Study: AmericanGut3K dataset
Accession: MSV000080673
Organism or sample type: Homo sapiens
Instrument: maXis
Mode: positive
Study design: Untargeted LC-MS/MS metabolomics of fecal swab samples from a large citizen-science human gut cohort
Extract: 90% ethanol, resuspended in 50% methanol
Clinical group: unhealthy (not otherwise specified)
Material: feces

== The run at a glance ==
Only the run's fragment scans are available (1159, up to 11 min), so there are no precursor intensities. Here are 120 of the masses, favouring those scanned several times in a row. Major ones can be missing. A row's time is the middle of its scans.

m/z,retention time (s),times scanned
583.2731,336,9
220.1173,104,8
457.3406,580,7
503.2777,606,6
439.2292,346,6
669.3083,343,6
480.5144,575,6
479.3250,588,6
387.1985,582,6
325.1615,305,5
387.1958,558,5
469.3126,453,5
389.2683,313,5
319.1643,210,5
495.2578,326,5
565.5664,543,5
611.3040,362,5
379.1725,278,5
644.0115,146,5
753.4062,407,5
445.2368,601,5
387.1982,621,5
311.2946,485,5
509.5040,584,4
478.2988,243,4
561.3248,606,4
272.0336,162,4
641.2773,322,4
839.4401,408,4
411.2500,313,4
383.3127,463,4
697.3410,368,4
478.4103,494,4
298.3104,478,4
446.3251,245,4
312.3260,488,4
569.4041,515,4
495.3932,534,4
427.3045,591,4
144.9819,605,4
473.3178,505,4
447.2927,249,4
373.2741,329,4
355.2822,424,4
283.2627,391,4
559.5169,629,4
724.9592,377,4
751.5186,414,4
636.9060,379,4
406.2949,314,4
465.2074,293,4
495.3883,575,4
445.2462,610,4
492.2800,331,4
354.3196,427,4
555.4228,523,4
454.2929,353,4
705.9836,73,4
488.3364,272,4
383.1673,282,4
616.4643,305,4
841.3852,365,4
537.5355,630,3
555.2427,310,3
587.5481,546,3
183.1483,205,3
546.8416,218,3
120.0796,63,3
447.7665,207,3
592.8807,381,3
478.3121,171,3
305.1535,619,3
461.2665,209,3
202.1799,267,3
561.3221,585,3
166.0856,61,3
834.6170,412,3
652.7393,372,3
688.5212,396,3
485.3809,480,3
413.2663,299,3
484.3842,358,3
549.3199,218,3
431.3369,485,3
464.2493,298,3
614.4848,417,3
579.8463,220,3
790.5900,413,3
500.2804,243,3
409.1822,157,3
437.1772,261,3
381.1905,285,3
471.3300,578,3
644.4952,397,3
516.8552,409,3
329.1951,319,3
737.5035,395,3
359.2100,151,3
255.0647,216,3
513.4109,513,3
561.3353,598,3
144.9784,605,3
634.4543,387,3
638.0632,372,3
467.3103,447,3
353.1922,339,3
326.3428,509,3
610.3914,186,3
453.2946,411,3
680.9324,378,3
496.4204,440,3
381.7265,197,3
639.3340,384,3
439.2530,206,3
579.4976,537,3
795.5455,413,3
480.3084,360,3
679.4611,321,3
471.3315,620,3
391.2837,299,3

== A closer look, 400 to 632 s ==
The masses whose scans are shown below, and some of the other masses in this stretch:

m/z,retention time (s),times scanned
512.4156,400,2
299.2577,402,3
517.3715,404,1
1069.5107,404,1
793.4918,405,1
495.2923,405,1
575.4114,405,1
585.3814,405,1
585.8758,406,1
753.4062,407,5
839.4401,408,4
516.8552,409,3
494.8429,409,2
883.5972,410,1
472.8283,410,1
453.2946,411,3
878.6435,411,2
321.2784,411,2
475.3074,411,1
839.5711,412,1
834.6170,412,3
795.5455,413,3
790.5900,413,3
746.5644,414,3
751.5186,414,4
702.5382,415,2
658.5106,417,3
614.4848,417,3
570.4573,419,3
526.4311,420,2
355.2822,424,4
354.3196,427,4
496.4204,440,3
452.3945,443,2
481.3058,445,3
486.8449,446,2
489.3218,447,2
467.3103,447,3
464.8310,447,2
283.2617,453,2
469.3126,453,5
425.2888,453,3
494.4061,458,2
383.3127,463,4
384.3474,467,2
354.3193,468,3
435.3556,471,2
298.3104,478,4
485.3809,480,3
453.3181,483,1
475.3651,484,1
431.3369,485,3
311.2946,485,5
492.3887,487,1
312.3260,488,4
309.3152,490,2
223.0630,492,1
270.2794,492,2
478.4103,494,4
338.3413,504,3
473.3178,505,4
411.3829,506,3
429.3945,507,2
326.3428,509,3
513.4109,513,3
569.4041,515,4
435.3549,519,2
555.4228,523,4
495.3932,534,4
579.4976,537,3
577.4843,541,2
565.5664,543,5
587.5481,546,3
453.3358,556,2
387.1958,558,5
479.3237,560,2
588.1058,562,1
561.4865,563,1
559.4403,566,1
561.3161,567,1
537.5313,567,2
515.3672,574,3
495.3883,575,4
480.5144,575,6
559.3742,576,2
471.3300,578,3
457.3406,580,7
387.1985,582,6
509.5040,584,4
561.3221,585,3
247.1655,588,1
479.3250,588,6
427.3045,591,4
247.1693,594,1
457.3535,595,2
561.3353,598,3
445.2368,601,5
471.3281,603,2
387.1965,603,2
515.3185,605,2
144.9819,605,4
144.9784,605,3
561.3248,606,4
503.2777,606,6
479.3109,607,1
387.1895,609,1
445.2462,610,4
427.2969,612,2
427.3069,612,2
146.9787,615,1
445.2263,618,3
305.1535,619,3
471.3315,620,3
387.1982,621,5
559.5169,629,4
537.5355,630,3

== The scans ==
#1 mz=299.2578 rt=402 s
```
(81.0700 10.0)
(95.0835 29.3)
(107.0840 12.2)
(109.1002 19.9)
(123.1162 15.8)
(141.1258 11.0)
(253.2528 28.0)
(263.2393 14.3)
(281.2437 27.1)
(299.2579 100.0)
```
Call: The ion is C18H35O3+.

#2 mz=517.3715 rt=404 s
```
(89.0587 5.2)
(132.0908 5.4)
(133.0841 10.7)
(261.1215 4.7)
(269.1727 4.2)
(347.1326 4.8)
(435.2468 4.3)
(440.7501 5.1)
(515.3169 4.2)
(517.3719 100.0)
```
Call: Tentative composition C28H53O8+. A better scan would help confirm this.

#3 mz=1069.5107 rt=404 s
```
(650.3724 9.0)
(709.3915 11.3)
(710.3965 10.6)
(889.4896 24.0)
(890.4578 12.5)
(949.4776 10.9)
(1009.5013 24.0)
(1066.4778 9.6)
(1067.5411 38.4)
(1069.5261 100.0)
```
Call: Tentative composition C51H82NaO22+. A better scan would help confirm this.
Peak assignments: 1069.5261 precursor; 890.4578 C45H71NaO16+•; 710.3965 C39H59NaO10+•; 709.3915 C39H58NaO10+

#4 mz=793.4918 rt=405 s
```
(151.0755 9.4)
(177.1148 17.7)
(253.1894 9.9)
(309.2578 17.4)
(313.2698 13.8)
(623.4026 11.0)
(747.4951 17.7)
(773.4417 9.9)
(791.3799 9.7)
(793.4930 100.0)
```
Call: The ion is C38H74NaO15+. This ion alone may not settle the call.

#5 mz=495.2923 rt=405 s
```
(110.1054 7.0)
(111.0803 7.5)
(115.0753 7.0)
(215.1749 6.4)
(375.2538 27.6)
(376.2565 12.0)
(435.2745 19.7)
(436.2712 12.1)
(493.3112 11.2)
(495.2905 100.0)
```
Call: Tentative composition C25H44NaO8+.

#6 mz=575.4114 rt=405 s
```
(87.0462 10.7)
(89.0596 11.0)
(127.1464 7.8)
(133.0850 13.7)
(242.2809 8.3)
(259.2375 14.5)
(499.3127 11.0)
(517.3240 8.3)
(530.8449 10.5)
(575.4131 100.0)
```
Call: The ion is C29H60NaO9+. This ion alone may not settle the call.

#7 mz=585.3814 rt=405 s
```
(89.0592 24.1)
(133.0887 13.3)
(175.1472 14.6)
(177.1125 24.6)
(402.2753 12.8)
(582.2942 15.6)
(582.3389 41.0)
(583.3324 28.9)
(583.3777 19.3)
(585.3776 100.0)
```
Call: Small ions: 89.0592 C4H9O2+. Possible markers: 89.0592 (polyethylene glycol unit).

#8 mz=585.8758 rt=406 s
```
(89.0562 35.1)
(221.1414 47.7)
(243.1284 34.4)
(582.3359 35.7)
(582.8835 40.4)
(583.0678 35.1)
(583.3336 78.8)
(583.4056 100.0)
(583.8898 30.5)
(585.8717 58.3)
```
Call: Not annotated.

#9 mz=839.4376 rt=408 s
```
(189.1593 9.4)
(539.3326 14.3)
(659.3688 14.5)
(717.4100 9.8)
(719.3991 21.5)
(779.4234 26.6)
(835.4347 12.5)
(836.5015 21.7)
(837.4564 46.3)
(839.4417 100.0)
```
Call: Tentative composition C41H68NaO16+. A better scan would help confirm this.

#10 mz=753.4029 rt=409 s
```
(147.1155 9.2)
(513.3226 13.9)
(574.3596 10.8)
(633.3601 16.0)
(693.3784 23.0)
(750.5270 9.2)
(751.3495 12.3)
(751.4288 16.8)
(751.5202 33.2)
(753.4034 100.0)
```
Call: Neutral losses: C2H4O2 to 693.3784.

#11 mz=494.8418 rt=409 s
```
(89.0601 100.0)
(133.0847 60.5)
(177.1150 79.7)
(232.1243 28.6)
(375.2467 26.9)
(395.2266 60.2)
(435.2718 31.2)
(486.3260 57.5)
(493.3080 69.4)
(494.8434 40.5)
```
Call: Small ions: 89.0601 C4H9O2+. Possible markers: 89.0601 (polyethylene glycol unit).

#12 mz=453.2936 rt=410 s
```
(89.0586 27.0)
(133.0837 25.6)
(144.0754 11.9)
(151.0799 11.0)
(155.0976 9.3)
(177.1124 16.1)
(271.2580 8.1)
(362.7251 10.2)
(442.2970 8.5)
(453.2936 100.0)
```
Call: Small ions: 89.0586 C4H9O2+. Possible markers: 89.0586 (polyethylene glycol unit).

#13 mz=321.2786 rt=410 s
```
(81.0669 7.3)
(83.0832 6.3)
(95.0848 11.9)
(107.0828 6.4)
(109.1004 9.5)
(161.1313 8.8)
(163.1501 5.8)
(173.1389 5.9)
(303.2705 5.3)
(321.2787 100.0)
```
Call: The ion is C21H37O2+.

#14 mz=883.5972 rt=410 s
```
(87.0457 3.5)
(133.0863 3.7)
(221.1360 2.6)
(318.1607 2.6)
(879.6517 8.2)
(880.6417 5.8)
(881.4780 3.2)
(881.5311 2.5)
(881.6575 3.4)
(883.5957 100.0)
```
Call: Tentative composition C43H88NaO16+. This ion alone may not settle the call.

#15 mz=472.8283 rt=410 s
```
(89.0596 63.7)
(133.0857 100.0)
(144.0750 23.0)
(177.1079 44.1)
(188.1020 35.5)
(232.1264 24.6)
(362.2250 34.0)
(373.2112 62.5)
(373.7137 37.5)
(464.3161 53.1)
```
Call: Small ions: 89.0596 C4H9O2+. Possible markers: 89.0596 (polyethylene glycol unit).

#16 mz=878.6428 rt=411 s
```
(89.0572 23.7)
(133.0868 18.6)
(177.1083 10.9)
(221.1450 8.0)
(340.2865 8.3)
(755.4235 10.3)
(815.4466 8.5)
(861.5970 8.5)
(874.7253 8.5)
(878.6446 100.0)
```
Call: Tentative composition C43H92NO16+. A better scan would help confirm this.

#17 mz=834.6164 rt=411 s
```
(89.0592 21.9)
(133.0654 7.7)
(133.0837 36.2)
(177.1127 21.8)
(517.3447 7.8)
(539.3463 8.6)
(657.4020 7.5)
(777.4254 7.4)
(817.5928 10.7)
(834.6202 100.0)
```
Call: Small ions: 89.0592 C4H9O2+. Possible markers: 89.0592 (polyethylene glycol unit).

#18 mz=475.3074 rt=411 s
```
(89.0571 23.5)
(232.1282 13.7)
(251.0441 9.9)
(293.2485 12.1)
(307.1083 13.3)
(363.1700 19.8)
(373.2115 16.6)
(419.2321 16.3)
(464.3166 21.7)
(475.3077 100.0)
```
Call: Unassigned.

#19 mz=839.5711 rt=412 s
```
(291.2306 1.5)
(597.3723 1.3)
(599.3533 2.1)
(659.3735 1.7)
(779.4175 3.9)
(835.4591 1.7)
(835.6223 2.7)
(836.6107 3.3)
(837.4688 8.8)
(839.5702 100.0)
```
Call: Tentative composition C41H84NaO15+. This ion alone may not settle the call.

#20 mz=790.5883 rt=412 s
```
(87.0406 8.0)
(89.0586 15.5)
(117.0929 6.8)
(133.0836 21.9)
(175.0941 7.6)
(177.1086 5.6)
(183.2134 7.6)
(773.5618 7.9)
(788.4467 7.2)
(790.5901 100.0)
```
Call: The ion is C39H84NO14+. A better scan would help confirm this.

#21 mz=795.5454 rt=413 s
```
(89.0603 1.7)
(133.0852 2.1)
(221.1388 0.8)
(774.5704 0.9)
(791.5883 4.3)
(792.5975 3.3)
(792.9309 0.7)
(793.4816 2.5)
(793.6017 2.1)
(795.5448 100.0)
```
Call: Tentative composition C39H80NaO14+. This ion alone may not settle the call.

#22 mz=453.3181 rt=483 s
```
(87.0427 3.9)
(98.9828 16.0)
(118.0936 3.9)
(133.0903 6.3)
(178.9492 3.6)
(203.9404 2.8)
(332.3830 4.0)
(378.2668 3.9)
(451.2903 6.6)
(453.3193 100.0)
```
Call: Tentative composition C26H45O6+. A better scan would help confirm this.

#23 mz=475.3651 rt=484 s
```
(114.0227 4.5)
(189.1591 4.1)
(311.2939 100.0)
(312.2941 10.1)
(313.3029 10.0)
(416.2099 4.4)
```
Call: [M+H]+ of C26H50O7; a weak lead is 2-[2-[2-(2-octadecanoyloxyethoxy)ethoxy]ethoxy]acetic acid, CCCCCCCCCCCCCCCCCC(=O)OCCOCCOCCOCC(=O)O or something close to it.
Peak assignments: 311.2939 C20H39O2+

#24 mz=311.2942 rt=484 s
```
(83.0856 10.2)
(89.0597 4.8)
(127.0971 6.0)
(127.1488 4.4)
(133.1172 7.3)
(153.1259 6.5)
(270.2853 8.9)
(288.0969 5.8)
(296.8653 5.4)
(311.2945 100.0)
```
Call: Ion C20H39O2+, likely [M+H]+ of C20H38O2; structure open.

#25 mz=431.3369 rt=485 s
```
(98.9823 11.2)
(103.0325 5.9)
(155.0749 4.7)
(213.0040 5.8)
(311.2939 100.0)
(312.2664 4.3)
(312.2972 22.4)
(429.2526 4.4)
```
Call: The ion is C24H47O6+. A better scan would help confirm this.
Peak assignments: 311.2939 C20H39O2+

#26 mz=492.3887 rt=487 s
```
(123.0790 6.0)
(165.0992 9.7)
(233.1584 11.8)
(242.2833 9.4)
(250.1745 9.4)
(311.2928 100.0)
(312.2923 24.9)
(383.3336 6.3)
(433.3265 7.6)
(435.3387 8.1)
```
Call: Elutes with scan 23, and together they fit one molecule, C26H50O7, as [M+H]+ there and [M+NH4]+ here. So this ion is probably C26H54NO7+.
Peak assignments: 311.2928 C20H39O2+; 242.2833 C16H36N+

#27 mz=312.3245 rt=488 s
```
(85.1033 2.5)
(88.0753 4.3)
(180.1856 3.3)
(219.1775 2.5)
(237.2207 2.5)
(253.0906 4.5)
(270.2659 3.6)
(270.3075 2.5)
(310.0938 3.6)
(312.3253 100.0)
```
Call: Tentative composition C20H42NO+. A better scan would help confirm this.

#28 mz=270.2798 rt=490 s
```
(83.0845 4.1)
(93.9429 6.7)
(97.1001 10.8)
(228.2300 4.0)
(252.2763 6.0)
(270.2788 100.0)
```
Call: The ion is C17H36NO+.

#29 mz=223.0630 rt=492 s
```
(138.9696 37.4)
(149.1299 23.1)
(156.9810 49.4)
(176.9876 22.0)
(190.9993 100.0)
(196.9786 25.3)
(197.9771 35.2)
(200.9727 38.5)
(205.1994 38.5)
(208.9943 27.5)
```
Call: Tentative composition C9H19S3+. A better scan would help confirm this. Much of the strong signal is not assigned to this ion.

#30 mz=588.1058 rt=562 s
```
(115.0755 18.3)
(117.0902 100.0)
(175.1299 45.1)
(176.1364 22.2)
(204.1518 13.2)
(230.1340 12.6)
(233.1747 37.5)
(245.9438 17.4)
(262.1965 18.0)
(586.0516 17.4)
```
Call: Small ions: 115.0755 C6H11O2+.

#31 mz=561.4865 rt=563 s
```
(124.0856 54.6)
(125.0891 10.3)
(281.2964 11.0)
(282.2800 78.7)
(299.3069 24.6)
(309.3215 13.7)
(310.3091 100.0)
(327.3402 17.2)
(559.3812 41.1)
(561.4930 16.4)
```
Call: Tentative composition C34H66NaO4+. This ion alone may not settle the call.

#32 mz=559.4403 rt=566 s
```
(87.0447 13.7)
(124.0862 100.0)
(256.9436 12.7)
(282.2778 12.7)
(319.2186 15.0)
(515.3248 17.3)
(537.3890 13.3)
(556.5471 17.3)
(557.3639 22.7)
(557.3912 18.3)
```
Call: Small ions: 124.0862 C6H10N3+, 87.0447 C4H7O2+.

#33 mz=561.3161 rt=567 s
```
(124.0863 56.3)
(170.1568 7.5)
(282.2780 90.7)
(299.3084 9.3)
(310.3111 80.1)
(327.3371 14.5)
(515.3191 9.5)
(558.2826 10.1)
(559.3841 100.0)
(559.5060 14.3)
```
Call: Small ions: 124.0863 C6H10N3+.

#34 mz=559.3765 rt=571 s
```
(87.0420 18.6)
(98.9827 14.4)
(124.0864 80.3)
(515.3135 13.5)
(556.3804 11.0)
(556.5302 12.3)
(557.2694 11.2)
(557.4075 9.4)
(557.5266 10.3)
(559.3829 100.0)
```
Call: Small ions: 124.0864 C6H10N3+.

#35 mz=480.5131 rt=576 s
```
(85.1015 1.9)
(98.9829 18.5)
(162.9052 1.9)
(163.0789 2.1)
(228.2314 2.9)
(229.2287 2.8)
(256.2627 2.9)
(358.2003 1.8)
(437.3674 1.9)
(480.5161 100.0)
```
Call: Tentative composition C32H66NO+.

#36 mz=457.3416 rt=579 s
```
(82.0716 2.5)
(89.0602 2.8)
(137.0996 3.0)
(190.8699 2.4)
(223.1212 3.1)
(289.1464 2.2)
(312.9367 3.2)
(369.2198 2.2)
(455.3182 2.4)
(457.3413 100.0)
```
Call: Tentative composition C28H45N2O3+. A better scan would help confirm this.

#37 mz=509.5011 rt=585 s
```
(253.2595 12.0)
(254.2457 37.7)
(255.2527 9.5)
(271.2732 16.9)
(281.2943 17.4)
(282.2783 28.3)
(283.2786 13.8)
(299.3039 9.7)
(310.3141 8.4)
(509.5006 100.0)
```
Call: Ion C32H65N2O2+, likely [M+H]+ of C32H64N2O2; structure open. A better scan would help confirm this.
Candidates for C32H64N2O2 [M+H]+, with the chance of each: N-[2-(tetradecanoylamino)ethyl]hexadecanamide, CCCCCCCCCCCCCCCC(=O)NCCNC(=O)CCCCCCCCCCCCC, p=47%; other, p=53%
Peak assignments: 509.5006 precursor; 299.3039 C18H39N2O+; 282.2783 C18H36NO+; 281.2943 C18H37N2+; 271.2732 C16H35N2O+; 254.2457 C16H32NO+

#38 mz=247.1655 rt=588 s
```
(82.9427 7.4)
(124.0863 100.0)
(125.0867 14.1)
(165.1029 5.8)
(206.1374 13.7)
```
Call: Tentative composition C12H19N6+. A better scan would help confirm this.
Peak assignments: 124.0863 C6H10N3+

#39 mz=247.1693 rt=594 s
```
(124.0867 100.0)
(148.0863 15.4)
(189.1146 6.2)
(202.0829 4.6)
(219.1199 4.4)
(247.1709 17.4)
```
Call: Tentative composition C16H23O2+. A better scan would help confirm this. Much of the strong signal is not assigned to this ion.

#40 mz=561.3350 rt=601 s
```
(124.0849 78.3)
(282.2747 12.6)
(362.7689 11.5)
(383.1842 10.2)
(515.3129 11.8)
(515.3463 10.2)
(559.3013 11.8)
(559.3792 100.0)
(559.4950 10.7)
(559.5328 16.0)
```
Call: Unknown.

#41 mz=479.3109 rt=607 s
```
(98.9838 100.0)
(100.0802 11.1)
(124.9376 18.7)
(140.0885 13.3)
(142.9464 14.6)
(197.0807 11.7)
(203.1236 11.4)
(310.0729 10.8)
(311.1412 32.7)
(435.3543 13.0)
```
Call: Tentative composition C24H48O7P+. A better scan would help confirm this.
Peak assignments: 197.0807 C10H13O4+; 98.9838 H4O4P+

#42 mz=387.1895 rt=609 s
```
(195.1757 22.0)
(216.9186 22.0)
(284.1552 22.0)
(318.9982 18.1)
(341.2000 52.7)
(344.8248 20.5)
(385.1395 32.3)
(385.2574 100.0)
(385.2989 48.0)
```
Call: Tentative composition C21H27N2O5+. A better scan would help confirm this.

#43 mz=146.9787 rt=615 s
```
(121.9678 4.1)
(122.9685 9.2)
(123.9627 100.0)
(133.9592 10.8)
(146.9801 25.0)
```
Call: Likely inorganic or metal-containing ion.

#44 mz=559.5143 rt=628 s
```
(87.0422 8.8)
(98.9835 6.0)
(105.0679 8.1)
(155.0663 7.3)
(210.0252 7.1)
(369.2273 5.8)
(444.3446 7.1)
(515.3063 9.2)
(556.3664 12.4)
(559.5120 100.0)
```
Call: Tentative composition C34H68N2NaO2+. This ion alone may not settle the call.

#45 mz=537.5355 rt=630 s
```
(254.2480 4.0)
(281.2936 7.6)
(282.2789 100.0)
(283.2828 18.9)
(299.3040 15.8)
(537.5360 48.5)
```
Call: [M+H]+ of C34H68N2O2; a weak lead is N-[2-(hexadecanoylamino)ethyl]hexadecanamide, CCCCCCCCCCCCCCCC(=O)NCCNC(=O)CCCCCCCCCCCCCCC or something close to it. Likely class: Fatty Acyls.
Peak assignments: 537.5360 precursor; 299.3040 C18H39N2O+; 282.2789 C18H36NO+; 281.2936 C18H37N2+; 254.2480 C16H32NO+

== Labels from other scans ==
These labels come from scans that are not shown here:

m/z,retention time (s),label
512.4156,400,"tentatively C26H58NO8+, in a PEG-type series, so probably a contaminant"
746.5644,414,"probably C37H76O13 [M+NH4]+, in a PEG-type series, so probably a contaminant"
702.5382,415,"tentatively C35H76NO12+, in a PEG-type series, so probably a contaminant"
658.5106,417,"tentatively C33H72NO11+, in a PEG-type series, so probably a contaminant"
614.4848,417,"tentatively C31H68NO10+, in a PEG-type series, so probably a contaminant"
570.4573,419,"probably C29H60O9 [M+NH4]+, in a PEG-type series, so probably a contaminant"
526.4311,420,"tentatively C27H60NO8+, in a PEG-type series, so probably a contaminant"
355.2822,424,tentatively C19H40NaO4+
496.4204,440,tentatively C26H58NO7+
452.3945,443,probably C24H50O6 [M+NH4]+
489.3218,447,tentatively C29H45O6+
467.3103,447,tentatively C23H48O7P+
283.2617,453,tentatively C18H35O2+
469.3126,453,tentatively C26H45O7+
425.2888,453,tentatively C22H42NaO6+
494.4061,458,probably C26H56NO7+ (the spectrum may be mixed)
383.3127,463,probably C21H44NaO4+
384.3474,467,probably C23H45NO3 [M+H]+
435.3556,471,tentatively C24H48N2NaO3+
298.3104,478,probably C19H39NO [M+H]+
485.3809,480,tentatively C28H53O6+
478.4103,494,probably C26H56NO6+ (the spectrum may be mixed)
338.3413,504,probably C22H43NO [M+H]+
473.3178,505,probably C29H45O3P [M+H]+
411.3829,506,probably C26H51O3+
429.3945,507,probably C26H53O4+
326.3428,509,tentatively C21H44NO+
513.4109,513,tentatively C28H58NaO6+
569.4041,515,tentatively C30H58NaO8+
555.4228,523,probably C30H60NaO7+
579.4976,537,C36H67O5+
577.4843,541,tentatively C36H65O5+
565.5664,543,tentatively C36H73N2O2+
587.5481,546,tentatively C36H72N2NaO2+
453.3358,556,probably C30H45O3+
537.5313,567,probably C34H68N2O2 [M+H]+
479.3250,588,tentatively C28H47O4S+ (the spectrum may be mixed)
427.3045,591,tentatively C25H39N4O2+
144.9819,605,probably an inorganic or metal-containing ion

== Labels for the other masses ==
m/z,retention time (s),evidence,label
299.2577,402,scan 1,probably C18H35O3+
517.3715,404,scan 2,tentatively C28H53O8+
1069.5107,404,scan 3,tentatively C51H82NaO22+
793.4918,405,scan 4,probably C38H74NaO15+
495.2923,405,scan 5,tentatively C25H44NaO8+
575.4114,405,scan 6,probably C29H60NaO9+
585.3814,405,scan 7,no label
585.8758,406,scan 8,no label
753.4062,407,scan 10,no label
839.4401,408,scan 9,tentatively C41H68NaO16+
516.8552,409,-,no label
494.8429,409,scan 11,no label
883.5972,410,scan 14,tentatively C43H88NaO16+
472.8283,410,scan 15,no label
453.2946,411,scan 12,no label
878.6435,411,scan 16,"tentatively C43H92NO16+, in a PEG-type series, so probably a contaminant"
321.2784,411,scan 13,probably C21H37O2+
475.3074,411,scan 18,no label
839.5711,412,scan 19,tentatively C41H84NaO15+
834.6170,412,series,"likely a PEG-type polymer or detergent, one of a series with steps of C2H4O"
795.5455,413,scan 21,tentatively C39H80NaO14+
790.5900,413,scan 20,"probably C39H84NO14+, in a PEG-type series, so probably a contaminant"
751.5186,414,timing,"probably [M+Na]+ of the molecule that gives 746.5644 (C37H76O13), in a PEG-type series, so probably a contaminant"
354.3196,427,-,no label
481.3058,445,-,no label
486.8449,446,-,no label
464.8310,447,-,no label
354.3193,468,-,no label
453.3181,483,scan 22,tentatively C26H45O6+
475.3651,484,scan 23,"tentatively 2-[2-[2-(2-octadecanoyloxyethoxy)ethoxy]ethoxy]acetic acid or an isomer, C26H50O7 [M+H]+, usually a lab contaminant"
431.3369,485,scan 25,probably C24H47O6+
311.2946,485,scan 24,probably C20H38O2 [M+H]+
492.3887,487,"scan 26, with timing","probably [M+NH4]+ of the molecule that gives 475.3651 (C26H50O7), usually a lab contaminant"
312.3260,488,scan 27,tentatively C20H42NO+
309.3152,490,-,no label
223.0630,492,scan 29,tentatively C9H19S3+ (the spectrum may be mixed)
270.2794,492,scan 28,probably C17H36NO+
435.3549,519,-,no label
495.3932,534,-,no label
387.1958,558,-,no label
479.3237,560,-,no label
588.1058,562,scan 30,no label
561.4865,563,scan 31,tentatively C34H66NaO4+
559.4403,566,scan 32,no label
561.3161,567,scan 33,no label
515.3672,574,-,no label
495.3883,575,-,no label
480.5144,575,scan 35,tentatively C32H66NO+
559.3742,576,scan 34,no label
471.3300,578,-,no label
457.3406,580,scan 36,tentatively C28H45N2O3+
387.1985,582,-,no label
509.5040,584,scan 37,probably C32H64N2O2 [M+H]+
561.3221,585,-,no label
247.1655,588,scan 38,tentatively C12H19N6+
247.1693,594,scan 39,tentatively C16H23O2+ (the spectrum may be mixed)
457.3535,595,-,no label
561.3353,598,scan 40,no label
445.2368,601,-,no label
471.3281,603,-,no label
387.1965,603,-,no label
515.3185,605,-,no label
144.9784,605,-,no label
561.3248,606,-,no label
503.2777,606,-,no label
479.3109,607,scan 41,tentatively C24H48O7P+
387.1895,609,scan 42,tentatively C21H27N2O5+
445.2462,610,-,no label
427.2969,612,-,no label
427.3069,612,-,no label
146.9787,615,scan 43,probably an inorganic or metal-containing ion
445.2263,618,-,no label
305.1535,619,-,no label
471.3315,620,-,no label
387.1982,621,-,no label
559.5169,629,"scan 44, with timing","probably [M+Na]+ of the molecule that gives 537.5355 (tentatively N-[2-(hexadecanoylamino)ethyl]hexadecanamide or an isomer), usually a lab contaminant"
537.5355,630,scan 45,"tentatively N-[2-(hexadecanoylamino)ethyl]hexadecanamide or an isomer, C34H68N2O2 [M+H]+, usually a lab contaminant"

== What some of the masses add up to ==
- At 414 s, 2 masses probably come from one molecule, C37H76O13, in a PEG-type series, so probably a contaminant: 746.5644 [M+NH4]+ and 751.5186 [M+Na]+.
- At 484 s, 2 masses probably come from one molecule, tentatively 2-[2-[2-(2-octadecanoyloxyethoxy)ethoxy]ethoxy]acetic acid or an isomer (C26H50O7), usually a lab contaminant: 475.3651 [M+H]+ and 492.3887 [M+NH4]+.
- At 630 s, 2 masses probably come from one molecule, tentatively N-[2-(hexadecanoylamino)ethyl]hexadecanamide or an isomer (C34H68N2O2), usually a lab contaminant: 537.5355 [M+H]+ and 559.5169 [M+Na]+.